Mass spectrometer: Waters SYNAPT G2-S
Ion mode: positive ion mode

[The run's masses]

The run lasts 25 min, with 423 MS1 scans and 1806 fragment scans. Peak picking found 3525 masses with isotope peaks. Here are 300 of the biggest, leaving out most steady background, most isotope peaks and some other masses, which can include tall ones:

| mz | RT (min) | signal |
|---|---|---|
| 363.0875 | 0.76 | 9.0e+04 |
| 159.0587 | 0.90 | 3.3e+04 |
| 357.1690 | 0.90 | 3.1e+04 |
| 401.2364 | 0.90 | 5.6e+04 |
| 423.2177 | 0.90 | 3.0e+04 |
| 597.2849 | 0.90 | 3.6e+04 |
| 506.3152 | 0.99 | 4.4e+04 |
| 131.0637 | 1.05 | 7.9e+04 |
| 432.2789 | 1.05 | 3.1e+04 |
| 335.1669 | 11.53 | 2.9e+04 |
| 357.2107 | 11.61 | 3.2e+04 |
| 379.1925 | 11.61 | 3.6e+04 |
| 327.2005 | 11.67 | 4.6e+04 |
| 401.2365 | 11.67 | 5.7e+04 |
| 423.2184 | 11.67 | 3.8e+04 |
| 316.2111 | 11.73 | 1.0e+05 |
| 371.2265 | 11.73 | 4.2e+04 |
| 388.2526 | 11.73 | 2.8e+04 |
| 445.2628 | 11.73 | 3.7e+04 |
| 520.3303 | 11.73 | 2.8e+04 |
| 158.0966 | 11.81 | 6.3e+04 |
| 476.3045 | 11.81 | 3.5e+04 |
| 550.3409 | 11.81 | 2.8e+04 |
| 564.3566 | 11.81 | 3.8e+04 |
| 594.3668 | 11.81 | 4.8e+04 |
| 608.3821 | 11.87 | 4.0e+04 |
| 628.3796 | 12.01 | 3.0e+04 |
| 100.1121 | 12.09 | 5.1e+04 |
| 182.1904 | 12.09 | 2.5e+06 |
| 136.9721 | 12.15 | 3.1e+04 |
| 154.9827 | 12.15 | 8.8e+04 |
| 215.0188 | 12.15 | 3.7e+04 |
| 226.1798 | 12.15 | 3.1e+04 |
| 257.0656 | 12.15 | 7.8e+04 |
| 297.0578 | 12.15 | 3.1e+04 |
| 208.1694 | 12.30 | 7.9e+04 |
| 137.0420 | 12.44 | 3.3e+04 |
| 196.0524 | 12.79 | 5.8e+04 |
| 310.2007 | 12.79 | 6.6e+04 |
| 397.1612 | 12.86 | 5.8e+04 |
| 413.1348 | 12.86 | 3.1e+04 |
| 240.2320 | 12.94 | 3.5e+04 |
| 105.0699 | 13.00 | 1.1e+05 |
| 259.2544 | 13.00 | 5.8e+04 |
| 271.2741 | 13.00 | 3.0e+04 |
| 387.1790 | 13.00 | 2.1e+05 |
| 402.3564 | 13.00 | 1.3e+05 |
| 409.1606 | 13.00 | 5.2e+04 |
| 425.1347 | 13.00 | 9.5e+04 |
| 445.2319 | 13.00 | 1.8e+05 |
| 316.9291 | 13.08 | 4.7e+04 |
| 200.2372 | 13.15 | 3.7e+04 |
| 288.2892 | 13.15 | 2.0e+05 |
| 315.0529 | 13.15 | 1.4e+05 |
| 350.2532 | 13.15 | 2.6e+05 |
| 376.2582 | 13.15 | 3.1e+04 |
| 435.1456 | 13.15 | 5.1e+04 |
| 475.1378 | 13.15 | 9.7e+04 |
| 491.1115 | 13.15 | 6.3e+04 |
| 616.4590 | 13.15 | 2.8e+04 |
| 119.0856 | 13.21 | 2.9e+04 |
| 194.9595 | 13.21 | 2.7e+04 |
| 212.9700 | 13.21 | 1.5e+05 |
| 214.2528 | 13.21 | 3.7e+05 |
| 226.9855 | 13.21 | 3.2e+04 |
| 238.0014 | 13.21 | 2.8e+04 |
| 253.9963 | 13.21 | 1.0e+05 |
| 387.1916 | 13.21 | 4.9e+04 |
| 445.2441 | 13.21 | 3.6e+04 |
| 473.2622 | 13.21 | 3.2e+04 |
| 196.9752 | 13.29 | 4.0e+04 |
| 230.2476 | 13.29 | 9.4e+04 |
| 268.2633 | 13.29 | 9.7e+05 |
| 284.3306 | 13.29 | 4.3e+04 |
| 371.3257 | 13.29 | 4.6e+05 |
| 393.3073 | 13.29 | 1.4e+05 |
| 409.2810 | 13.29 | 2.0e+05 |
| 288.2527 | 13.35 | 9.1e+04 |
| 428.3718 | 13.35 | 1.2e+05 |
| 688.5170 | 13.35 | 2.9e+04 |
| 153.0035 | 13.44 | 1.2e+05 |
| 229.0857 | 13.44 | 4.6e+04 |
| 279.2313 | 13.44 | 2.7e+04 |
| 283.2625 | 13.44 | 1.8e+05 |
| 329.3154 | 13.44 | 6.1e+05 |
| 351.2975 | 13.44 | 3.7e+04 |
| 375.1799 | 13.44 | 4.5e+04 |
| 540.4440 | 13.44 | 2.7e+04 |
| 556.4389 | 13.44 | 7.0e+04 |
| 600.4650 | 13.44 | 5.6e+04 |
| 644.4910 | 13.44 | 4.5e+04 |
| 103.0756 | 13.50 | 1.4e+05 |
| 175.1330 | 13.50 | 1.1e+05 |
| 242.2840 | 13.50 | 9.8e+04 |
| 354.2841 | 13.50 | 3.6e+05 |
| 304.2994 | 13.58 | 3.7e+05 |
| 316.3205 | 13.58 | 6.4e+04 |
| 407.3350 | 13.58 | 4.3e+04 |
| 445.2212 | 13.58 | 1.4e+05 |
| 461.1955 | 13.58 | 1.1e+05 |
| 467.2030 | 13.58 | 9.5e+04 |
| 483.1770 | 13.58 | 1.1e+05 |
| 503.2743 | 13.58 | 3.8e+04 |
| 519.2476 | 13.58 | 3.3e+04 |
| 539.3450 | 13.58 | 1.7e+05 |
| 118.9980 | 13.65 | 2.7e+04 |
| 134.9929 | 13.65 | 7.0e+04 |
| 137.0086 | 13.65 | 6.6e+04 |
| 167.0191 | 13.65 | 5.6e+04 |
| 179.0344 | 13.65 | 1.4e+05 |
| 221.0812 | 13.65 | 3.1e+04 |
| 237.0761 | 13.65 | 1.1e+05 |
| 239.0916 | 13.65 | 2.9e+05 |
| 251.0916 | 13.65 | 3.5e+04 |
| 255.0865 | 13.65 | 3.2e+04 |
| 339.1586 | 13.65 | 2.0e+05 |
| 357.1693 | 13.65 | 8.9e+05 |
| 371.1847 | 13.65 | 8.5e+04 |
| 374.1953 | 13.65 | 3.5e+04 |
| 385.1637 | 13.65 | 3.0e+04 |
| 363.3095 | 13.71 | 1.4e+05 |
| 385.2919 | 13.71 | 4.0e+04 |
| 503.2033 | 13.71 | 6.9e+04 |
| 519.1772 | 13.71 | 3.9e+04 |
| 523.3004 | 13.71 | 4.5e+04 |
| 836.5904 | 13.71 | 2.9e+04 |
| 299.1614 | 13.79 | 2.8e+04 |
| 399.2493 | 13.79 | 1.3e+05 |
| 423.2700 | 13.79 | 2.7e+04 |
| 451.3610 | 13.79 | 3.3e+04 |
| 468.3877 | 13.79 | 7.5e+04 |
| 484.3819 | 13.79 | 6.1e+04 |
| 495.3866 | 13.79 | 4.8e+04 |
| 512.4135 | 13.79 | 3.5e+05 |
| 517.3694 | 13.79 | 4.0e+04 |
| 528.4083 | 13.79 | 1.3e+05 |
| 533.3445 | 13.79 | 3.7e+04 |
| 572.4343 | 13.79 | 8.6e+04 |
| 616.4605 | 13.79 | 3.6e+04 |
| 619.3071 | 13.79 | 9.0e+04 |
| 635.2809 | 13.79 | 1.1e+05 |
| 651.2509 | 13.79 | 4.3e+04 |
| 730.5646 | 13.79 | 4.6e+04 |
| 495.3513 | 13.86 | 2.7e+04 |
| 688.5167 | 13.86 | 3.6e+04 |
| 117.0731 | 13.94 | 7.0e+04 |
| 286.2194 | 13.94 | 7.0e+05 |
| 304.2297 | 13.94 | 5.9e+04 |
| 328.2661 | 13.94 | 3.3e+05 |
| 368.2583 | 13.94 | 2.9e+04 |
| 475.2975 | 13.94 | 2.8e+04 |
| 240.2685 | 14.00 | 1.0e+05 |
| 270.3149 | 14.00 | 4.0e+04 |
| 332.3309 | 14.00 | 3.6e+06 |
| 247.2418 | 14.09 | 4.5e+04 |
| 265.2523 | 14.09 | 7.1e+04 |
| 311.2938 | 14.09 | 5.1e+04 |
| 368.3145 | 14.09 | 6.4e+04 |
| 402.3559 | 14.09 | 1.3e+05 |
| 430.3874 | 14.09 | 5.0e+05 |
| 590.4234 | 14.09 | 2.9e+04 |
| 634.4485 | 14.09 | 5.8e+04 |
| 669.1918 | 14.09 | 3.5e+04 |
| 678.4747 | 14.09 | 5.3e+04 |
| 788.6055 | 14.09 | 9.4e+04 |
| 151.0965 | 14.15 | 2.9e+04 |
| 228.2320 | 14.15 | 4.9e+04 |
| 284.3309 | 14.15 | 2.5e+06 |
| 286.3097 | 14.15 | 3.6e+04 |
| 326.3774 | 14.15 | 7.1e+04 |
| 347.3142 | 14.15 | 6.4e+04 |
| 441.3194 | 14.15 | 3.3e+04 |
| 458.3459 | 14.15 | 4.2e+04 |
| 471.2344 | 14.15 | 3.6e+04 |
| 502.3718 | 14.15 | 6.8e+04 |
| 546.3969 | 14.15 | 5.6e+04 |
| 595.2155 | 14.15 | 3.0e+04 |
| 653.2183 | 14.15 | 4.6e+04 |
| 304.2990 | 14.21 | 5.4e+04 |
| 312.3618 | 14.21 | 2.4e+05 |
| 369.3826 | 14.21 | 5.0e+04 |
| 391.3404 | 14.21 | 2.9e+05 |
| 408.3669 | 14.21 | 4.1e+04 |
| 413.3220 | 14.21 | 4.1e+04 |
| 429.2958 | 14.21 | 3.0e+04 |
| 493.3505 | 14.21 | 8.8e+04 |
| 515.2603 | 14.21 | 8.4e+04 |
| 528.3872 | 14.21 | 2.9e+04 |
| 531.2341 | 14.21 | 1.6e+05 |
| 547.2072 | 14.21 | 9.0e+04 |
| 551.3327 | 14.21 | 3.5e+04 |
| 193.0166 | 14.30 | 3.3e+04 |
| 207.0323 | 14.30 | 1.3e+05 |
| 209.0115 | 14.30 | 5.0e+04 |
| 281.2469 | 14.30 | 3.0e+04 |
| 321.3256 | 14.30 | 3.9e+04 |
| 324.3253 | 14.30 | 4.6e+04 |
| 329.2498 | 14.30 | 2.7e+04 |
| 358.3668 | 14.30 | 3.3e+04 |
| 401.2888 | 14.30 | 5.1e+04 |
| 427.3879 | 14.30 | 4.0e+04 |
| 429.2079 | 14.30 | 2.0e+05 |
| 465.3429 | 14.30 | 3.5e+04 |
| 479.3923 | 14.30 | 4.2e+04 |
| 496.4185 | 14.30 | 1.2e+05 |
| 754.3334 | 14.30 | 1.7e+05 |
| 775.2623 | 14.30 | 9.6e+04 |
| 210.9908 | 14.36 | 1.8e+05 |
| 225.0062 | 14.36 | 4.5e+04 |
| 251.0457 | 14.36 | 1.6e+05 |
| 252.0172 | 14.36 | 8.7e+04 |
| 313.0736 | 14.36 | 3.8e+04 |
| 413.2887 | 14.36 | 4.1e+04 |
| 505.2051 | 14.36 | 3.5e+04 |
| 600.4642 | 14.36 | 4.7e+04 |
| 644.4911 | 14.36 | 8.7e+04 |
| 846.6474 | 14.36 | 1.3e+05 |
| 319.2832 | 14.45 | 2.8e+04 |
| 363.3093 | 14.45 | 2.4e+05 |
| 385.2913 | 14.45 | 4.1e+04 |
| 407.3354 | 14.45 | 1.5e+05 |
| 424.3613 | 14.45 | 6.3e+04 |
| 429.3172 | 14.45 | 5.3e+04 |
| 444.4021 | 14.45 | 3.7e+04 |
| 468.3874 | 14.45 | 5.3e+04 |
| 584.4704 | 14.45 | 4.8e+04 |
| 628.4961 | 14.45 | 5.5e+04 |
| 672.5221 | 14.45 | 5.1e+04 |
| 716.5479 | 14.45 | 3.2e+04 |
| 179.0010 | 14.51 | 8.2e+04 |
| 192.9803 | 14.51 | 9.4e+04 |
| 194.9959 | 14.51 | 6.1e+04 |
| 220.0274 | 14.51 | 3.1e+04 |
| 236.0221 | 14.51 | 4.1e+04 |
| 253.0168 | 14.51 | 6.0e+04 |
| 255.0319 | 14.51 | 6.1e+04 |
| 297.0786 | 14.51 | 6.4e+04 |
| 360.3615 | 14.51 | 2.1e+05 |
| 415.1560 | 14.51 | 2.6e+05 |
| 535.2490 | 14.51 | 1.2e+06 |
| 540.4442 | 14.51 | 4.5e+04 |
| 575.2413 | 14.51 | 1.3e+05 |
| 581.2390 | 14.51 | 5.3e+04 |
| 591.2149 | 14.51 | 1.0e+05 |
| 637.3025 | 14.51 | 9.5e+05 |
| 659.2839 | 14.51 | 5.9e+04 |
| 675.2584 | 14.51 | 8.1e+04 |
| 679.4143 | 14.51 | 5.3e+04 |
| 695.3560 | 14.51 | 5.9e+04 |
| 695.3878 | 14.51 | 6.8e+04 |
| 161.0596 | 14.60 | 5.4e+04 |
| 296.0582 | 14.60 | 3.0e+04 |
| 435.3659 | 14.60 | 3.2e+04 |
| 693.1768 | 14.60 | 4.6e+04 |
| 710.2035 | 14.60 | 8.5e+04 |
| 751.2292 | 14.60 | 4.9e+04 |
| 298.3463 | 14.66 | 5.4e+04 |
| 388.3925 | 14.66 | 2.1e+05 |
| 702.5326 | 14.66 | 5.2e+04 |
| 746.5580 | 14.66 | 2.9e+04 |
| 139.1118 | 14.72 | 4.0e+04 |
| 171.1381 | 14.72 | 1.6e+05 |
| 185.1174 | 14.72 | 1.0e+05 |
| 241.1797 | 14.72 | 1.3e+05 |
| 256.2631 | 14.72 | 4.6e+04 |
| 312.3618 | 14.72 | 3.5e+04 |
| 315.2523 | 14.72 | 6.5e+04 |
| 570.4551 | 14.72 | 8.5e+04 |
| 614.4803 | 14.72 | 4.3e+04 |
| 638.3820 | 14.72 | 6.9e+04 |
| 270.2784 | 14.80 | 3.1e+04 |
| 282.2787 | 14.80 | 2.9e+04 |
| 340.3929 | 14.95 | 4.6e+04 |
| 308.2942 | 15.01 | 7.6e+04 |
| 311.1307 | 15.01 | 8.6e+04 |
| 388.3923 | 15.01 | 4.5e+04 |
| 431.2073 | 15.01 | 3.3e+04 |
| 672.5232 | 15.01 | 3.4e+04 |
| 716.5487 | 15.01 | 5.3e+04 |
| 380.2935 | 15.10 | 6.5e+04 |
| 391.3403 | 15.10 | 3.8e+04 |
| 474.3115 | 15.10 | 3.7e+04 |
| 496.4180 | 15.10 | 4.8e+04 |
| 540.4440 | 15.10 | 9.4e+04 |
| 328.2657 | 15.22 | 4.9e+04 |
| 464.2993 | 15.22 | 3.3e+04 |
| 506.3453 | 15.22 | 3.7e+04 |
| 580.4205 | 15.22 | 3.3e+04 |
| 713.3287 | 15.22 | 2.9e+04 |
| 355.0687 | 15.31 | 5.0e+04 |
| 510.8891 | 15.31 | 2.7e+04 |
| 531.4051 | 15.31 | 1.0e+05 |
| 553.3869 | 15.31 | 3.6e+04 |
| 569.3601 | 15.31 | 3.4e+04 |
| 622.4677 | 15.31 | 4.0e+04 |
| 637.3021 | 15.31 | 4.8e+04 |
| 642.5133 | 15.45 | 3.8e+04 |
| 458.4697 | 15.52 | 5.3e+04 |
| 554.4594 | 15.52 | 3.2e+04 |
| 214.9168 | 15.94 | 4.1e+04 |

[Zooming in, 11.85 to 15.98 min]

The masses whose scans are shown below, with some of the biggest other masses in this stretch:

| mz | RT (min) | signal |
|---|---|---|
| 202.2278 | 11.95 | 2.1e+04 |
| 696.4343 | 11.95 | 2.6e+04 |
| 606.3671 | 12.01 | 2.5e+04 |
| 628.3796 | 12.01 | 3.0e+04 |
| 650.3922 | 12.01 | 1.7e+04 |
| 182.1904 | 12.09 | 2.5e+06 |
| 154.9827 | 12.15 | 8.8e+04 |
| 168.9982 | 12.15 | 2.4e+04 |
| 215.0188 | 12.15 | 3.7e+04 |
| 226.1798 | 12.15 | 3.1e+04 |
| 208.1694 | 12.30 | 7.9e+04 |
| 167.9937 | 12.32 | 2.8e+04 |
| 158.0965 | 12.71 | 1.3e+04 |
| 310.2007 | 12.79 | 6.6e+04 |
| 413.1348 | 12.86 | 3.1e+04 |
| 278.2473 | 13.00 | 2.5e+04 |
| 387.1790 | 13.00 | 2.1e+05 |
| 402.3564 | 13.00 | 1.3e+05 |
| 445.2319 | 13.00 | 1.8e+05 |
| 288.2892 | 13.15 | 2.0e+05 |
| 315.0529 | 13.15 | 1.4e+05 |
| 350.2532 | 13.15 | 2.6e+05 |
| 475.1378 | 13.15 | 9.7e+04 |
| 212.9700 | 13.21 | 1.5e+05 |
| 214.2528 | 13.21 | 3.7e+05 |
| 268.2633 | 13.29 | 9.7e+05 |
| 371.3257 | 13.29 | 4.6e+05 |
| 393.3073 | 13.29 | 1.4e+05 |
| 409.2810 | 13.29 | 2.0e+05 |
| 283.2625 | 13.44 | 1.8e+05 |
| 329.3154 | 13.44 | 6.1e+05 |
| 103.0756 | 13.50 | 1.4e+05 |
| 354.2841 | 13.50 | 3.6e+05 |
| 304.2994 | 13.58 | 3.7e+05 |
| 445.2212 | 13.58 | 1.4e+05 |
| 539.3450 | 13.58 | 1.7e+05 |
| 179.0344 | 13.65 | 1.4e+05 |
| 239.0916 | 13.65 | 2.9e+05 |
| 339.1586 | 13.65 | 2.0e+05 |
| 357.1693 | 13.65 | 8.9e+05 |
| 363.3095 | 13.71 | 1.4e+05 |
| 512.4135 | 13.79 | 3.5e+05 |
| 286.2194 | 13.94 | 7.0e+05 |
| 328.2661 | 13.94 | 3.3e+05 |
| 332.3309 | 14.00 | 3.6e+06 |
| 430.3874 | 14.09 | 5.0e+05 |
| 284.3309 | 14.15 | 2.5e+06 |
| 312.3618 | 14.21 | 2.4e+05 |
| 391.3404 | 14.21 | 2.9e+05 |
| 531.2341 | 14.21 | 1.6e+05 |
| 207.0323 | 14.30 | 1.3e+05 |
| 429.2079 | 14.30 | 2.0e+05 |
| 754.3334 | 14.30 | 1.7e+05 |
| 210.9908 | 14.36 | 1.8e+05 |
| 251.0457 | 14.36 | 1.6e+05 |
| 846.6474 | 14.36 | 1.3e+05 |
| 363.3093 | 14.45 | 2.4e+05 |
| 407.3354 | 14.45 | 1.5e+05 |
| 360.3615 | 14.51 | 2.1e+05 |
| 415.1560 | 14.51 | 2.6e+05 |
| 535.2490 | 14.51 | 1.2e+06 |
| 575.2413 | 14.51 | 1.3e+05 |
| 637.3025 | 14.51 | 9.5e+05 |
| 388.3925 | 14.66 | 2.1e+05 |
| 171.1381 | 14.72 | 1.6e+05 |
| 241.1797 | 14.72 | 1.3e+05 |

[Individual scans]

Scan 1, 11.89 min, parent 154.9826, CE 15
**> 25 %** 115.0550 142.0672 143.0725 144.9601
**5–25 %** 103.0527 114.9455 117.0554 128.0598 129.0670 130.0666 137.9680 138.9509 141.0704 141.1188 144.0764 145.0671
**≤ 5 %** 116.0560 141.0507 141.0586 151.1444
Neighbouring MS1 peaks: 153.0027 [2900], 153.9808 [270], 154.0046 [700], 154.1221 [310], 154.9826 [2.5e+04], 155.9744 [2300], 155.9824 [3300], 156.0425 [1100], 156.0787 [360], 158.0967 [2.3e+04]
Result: Formula: undetermined. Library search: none.

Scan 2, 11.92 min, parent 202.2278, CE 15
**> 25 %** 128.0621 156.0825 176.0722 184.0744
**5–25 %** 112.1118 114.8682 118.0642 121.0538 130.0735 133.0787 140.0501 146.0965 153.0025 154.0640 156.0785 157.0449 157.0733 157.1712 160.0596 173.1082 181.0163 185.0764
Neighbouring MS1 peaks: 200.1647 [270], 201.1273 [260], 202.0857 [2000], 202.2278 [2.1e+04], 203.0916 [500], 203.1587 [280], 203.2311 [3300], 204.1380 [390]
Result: Mass differences fit C2H7N to 157.1712. Formula: undetermined. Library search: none.

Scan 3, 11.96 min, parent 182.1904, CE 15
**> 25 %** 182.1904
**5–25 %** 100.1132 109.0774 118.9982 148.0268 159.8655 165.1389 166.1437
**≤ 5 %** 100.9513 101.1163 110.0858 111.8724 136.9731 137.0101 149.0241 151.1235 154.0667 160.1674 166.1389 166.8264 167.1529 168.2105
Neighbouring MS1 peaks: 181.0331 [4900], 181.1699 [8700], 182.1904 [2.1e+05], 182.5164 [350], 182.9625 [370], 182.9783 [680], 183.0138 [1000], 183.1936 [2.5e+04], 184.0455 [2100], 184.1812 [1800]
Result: Formula: undetermined. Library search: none.

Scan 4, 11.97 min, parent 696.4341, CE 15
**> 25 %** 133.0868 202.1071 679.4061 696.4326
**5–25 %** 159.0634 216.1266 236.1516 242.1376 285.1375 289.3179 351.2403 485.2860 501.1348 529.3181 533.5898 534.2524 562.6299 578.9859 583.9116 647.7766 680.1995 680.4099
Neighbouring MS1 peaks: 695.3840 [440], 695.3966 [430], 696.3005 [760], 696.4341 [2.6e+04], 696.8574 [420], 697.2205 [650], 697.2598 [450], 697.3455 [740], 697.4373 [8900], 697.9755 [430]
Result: Formula: undetermined. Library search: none.

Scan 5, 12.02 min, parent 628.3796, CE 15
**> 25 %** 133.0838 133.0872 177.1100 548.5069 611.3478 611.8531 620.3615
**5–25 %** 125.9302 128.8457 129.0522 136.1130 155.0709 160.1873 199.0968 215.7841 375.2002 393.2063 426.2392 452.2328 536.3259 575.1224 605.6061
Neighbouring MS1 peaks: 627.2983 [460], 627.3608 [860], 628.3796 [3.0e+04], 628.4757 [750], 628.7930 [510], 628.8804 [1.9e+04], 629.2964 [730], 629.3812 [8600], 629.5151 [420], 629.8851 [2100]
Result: Formula: undetermined. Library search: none.

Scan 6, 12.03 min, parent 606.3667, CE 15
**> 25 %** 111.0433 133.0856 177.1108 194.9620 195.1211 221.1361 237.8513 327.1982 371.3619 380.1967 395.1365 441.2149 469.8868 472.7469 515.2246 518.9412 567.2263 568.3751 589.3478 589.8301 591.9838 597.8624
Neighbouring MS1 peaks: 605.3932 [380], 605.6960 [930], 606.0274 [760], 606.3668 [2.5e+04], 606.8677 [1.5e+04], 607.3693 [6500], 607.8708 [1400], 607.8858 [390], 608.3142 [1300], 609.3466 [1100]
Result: Ion formula probably C26H56NO14+. The call may need more than this one scan.

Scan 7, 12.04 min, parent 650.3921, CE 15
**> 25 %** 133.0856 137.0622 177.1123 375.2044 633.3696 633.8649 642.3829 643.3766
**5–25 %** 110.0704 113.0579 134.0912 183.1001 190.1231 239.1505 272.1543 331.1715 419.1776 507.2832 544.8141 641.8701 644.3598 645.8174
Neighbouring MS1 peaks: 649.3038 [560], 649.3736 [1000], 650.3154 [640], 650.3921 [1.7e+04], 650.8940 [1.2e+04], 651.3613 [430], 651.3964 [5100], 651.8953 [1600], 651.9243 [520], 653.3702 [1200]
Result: Mass differences fit NH3 to 633.3696. Formula: undetermined. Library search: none. The spectrum may be mixed.

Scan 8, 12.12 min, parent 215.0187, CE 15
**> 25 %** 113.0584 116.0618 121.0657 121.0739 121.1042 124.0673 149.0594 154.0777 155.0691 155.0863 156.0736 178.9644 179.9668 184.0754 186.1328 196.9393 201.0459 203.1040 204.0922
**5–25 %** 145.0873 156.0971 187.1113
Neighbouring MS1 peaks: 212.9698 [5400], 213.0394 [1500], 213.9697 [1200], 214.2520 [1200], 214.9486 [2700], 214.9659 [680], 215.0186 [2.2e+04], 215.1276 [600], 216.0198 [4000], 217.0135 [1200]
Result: Formula: undetermined. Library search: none.

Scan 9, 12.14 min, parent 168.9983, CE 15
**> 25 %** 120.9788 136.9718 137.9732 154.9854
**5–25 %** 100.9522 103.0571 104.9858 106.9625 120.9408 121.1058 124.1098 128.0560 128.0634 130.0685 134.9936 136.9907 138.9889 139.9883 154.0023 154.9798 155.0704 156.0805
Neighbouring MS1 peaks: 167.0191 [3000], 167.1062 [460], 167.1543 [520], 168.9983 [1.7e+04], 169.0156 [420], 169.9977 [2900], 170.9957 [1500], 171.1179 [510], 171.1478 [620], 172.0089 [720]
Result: Mass differences fit CH2O to 138.9889, CH4O to 136.9718. Formula: undetermined. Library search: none.

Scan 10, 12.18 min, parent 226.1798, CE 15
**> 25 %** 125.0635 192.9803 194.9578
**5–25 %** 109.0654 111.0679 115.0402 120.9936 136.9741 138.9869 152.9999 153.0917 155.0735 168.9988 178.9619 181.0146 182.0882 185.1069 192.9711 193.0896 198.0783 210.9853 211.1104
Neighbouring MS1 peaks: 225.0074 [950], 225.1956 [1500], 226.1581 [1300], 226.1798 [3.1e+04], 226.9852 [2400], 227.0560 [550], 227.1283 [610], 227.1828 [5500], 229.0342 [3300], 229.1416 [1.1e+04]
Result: Ion formula probably C13H24NO2+. A better scan would help confirm this. Much of the strong signal is not assigned to this ion.

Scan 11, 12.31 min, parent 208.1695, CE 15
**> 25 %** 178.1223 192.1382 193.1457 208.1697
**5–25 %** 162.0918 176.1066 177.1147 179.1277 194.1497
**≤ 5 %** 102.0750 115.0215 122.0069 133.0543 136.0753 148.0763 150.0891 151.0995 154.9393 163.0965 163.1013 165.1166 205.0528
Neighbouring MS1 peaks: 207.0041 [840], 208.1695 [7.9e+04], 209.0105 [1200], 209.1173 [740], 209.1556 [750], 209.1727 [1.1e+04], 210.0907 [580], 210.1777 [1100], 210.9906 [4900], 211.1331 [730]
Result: Ion formula probably C13H22NO+. Estimated probability 0.57.
Peaks:
- 178.1223 C11H16NO+
- 192.1382 C12H18NO+
- 193.1457 C12H19NO+•
- 208.1697 precursor
Chance of each structure for C13H21NO [M+H]+:
- CC(C)(C)c1ccc(O)c(C(C)(C)C)n1 (in silico) (0.13)
- something else (0.87)

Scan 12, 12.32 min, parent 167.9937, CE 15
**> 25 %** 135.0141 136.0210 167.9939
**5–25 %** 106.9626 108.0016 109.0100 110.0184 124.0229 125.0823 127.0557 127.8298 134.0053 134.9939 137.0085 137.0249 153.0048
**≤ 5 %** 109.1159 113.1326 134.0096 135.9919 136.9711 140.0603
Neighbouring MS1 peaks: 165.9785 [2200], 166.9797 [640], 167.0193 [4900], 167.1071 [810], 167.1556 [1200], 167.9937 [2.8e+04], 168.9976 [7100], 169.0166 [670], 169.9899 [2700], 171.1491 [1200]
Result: Formula: undetermined. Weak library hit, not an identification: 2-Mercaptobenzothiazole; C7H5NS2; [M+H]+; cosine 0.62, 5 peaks.

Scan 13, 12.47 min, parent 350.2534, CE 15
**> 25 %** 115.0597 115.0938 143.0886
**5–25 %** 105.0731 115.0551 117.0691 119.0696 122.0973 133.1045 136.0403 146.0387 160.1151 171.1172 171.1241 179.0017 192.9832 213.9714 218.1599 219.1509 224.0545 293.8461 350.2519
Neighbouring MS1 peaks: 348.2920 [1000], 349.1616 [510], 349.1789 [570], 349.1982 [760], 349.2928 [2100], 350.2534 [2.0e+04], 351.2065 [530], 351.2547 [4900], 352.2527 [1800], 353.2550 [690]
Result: Formula: undetermined. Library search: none.

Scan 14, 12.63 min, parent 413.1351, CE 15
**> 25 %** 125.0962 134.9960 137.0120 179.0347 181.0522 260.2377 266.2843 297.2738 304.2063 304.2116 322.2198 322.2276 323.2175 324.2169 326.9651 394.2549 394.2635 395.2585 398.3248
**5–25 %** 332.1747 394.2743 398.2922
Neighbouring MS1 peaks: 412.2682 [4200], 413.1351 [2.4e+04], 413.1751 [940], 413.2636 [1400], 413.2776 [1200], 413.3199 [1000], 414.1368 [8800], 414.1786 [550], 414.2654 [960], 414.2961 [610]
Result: Formula: undetermined. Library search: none.

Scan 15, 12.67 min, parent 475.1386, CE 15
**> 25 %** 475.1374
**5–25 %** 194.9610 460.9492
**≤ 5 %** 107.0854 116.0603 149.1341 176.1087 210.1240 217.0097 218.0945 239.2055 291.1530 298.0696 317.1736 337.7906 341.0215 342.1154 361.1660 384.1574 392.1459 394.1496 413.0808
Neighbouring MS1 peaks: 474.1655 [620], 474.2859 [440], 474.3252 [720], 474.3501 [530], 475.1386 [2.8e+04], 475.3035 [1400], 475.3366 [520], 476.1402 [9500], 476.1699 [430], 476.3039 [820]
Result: Formula: undetermined. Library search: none.

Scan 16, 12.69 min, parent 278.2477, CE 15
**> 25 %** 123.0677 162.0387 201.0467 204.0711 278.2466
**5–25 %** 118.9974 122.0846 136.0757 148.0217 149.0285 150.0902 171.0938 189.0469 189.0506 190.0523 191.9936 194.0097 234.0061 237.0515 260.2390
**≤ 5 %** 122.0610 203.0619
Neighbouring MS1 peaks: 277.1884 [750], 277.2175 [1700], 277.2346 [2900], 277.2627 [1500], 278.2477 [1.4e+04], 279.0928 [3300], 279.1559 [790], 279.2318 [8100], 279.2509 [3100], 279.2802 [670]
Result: Mass differences fit H2O to 260.2390. Formula: undetermined. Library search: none.

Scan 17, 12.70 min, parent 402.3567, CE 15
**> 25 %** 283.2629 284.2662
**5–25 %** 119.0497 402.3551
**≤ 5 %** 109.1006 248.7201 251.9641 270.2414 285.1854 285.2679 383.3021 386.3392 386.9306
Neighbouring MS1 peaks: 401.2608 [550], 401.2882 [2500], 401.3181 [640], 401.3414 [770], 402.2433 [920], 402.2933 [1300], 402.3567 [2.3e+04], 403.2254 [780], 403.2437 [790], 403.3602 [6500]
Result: [M]+ of C23H48NO4; a weak lead is 2-hexadecanoyloxyethyl-bis(2-hydroxyethyl)-methylazanium, CCCCCCCCCCCCCCCC(=O)OCC[N+](C)(CCO)CCO or something close to it. Estimated probability 0.70.
Peaks:
- 119.0497 C8H7O+
- 283.2629 C18H35O2+
- 402.3551 precursor

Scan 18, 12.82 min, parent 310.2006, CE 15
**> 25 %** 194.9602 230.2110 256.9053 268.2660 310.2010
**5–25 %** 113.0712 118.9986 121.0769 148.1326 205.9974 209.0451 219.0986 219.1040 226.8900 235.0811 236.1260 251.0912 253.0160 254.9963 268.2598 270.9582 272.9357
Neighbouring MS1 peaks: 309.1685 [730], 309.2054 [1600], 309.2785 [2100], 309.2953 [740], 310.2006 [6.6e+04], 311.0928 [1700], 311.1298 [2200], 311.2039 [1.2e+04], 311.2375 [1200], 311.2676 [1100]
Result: Ion formula probably C17H28NO4+. Much of the strong signal is not assigned to this ion.

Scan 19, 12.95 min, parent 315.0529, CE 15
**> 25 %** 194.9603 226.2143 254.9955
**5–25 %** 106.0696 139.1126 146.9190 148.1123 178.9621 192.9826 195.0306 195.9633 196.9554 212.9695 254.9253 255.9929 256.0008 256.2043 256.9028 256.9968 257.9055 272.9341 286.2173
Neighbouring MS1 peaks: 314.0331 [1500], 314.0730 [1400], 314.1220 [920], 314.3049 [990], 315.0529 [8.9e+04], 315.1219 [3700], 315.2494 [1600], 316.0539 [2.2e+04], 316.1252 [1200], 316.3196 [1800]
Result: Formula: undetermined. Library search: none.

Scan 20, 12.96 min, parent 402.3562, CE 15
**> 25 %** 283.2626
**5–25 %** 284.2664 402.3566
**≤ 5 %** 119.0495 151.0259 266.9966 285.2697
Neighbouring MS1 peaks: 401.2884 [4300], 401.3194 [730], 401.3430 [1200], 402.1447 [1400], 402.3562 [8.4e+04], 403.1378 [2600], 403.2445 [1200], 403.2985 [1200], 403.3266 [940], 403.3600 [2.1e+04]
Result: [M]+ of C23H48NO4; a weak lead is 2-hexadecanoyloxyethyl-bis(2-hydroxyethyl)-methylazanium, CCCCCCCCCCCCCCCC(=O)OCC[N+](C)(CCO)CCO or something close to it. Estimated probability 0.51.
Peaks:
- 283.2626 C18H35O2+
- 402.3566 precursor
Chance of each structure:
- 2-hexadecanoyloxyethyl-bis(2-hydroxyethyl)-methylazanium, CCCCCCCCCCCCCCCC(=O)OCC[N+](C)(CCO)CCO as [M]+ (0.41)
- 2-[2-[2-(methylamino)ethoxy]ethoxy]ethyl hexadecanoate, CCCCCCCCCCCCCCCC(=O)OCCOCCOCCNC as [M+H]+ (0.03)
- something else (0.56)

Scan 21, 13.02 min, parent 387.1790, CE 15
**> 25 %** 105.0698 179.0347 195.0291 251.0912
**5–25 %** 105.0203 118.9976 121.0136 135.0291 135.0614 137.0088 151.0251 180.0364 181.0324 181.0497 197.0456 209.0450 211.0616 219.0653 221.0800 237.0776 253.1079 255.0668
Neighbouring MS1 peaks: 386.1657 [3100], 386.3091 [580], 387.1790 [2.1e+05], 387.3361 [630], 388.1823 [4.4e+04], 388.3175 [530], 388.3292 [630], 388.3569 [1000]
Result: Ion formula probably C22H27O6+. Estimated probability 0.67.
Peaks:
- 105.0698 C8H9+
- 118.9976 C3H3O5+
- 121.0136 C3H5O5+
- 135.0291 C4H7O5+
- 137.0088 C3H5O6+
- 151.0251 C4H7O6+
- 179.0347 C9H7O4+
- 181.0497 C9H9O4+
- 195.0291 C9H7O5+
- 197.0456 C9H9O5+
- 209.0450 C10H9O5+
- 211.0616 C10H11O5+
- 219.0653 C12H11O4+
- 221.0800 C12H13O4+
- 237.0776 C12H13O5+
- 251.0912 C13H15O5+
- 253.1079 C13H17O5+
- 255.0668 C15H11O4+

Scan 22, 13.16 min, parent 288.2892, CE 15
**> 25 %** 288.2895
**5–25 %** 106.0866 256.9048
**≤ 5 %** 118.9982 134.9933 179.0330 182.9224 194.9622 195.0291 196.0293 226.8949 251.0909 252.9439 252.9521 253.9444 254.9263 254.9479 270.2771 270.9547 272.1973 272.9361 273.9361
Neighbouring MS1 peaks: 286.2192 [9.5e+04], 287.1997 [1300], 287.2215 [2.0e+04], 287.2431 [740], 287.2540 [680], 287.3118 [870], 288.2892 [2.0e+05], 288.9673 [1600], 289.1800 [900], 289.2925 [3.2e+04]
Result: Ion formula probably C17H38NO2+.

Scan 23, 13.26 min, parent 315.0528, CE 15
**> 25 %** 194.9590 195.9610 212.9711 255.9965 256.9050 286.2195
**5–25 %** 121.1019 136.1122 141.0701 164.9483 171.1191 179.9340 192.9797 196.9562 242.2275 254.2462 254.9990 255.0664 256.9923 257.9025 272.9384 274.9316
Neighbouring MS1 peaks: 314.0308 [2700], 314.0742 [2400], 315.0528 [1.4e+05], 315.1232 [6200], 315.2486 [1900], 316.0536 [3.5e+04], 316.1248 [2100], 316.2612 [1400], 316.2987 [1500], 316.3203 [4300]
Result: Formula: undetermined. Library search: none.

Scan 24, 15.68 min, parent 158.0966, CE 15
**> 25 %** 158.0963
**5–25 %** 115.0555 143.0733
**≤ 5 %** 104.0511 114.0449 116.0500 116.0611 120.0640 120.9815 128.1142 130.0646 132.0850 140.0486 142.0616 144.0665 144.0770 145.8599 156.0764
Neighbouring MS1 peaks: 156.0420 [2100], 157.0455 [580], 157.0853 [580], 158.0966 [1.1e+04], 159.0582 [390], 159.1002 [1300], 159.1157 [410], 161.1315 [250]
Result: Likely formula C11H11N ([M+H]+, ion C11H12N+).

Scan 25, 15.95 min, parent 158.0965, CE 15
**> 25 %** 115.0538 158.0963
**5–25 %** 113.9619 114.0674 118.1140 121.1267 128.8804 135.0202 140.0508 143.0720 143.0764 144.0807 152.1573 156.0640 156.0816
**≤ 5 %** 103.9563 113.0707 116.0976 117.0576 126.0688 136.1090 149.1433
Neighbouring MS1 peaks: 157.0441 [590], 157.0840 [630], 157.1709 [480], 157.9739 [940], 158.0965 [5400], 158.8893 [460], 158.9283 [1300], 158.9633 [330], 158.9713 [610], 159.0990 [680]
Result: Ion formula probably C11H12N+.

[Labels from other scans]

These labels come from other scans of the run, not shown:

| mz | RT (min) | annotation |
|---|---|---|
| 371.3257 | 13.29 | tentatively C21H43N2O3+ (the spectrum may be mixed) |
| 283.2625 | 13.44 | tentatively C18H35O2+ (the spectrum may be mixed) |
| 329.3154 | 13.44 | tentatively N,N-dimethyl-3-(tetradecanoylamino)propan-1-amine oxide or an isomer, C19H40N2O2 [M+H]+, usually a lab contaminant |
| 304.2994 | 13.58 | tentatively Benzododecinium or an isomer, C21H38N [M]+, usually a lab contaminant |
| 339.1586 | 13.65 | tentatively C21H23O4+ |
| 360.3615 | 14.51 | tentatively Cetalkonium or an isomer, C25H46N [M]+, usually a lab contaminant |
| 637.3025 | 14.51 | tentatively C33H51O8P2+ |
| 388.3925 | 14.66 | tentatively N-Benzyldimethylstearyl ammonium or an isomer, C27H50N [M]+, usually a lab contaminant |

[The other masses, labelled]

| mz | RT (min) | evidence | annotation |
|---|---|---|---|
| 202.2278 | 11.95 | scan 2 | unassigned |
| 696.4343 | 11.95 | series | probably a PEG-type polymer or detergent, one of a series with steps of C2H4O |
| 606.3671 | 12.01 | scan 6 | tentatively C26H56NO14+, in a PEG-type series, so probably a contaminant |
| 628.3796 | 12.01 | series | probably a PEG-type polymer or detergent, one of a series with steps of C2H4O |
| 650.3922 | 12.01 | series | probably a PEG-type polymer or detergent, one of a series with steps of C2H4O |
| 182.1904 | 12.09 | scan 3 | unassigned |
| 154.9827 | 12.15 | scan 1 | unassigned |
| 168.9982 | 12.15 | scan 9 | unassigned |
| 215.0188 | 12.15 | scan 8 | unassigned |
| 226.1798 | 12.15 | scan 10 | tentatively C13H24NO2+ (the spectrum may be mixed) |
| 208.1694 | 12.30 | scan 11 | tentatively C13H22NO+ |
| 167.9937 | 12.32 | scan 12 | unassigned |
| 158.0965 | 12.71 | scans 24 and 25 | probably C11H11N [M+H]+ |
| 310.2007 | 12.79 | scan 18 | tentatively C17H28NO4+ (the spectrum may be mixed) |
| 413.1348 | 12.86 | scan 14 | unassigned |
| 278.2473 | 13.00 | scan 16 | unassigned |
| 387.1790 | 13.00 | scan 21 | tentatively C22H27O6+ |
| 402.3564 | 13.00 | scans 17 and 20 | tentatively 2-hexadecanoyloxyethyl-bis(2-hydroxyethyl)-methylazanium or an isomer, C23H48NO4 [M]+, usually a lab contaminant |
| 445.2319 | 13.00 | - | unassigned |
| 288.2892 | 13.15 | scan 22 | tentatively C17H38NO2+ |
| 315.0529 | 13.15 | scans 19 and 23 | unassigned |
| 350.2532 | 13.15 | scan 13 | unassigned |
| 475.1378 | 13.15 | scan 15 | unassigned |
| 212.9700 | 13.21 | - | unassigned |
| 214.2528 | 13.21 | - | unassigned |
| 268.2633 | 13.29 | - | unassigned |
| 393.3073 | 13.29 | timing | probably [M+Na]+ of the molecule that gives 371.3257 (tentatively C21H42N2O3) |
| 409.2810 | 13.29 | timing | probably [M+K]+ of the molecule that gives 371.3257 (tentatively C21H42N2O3) |
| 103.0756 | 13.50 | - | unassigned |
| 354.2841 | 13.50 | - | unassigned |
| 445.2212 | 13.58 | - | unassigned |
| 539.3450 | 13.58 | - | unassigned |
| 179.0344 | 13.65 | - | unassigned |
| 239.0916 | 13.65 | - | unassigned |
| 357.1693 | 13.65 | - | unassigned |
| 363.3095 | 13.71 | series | probably a PEG-type polymer or detergent, one of a series with steps of C2H4O |
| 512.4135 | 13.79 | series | probably a PEG-type polymer or detergent, one of a series with steps of C2H4O |
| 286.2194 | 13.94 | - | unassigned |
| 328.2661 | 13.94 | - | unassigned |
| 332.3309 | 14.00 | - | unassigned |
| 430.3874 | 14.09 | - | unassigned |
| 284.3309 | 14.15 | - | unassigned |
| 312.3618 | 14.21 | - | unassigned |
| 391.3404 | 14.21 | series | probably a PEG-type polymer or detergent, one of a series with steps of C2H4O |
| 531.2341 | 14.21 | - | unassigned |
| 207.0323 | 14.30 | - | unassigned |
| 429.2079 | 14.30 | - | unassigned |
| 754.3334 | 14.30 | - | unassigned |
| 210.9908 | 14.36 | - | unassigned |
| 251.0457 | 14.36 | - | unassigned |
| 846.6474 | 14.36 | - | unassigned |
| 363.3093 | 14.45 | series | probably a PEG-type polymer or detergent, one of a series with steps of C2H4O |
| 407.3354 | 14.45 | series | probably a PEG-type polymer or detergent, one of a series with steps of C2H4O |
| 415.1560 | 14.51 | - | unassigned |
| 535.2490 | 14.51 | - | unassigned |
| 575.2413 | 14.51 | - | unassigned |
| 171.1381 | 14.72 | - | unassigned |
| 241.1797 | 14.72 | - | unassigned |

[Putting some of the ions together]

- At 13.29 min, 3 masses probably come from one molecule, C21H42N2O3: 371.3257 [M+H]+, 393.3073 [M+Na]+ and 409.2810 [M+K]+.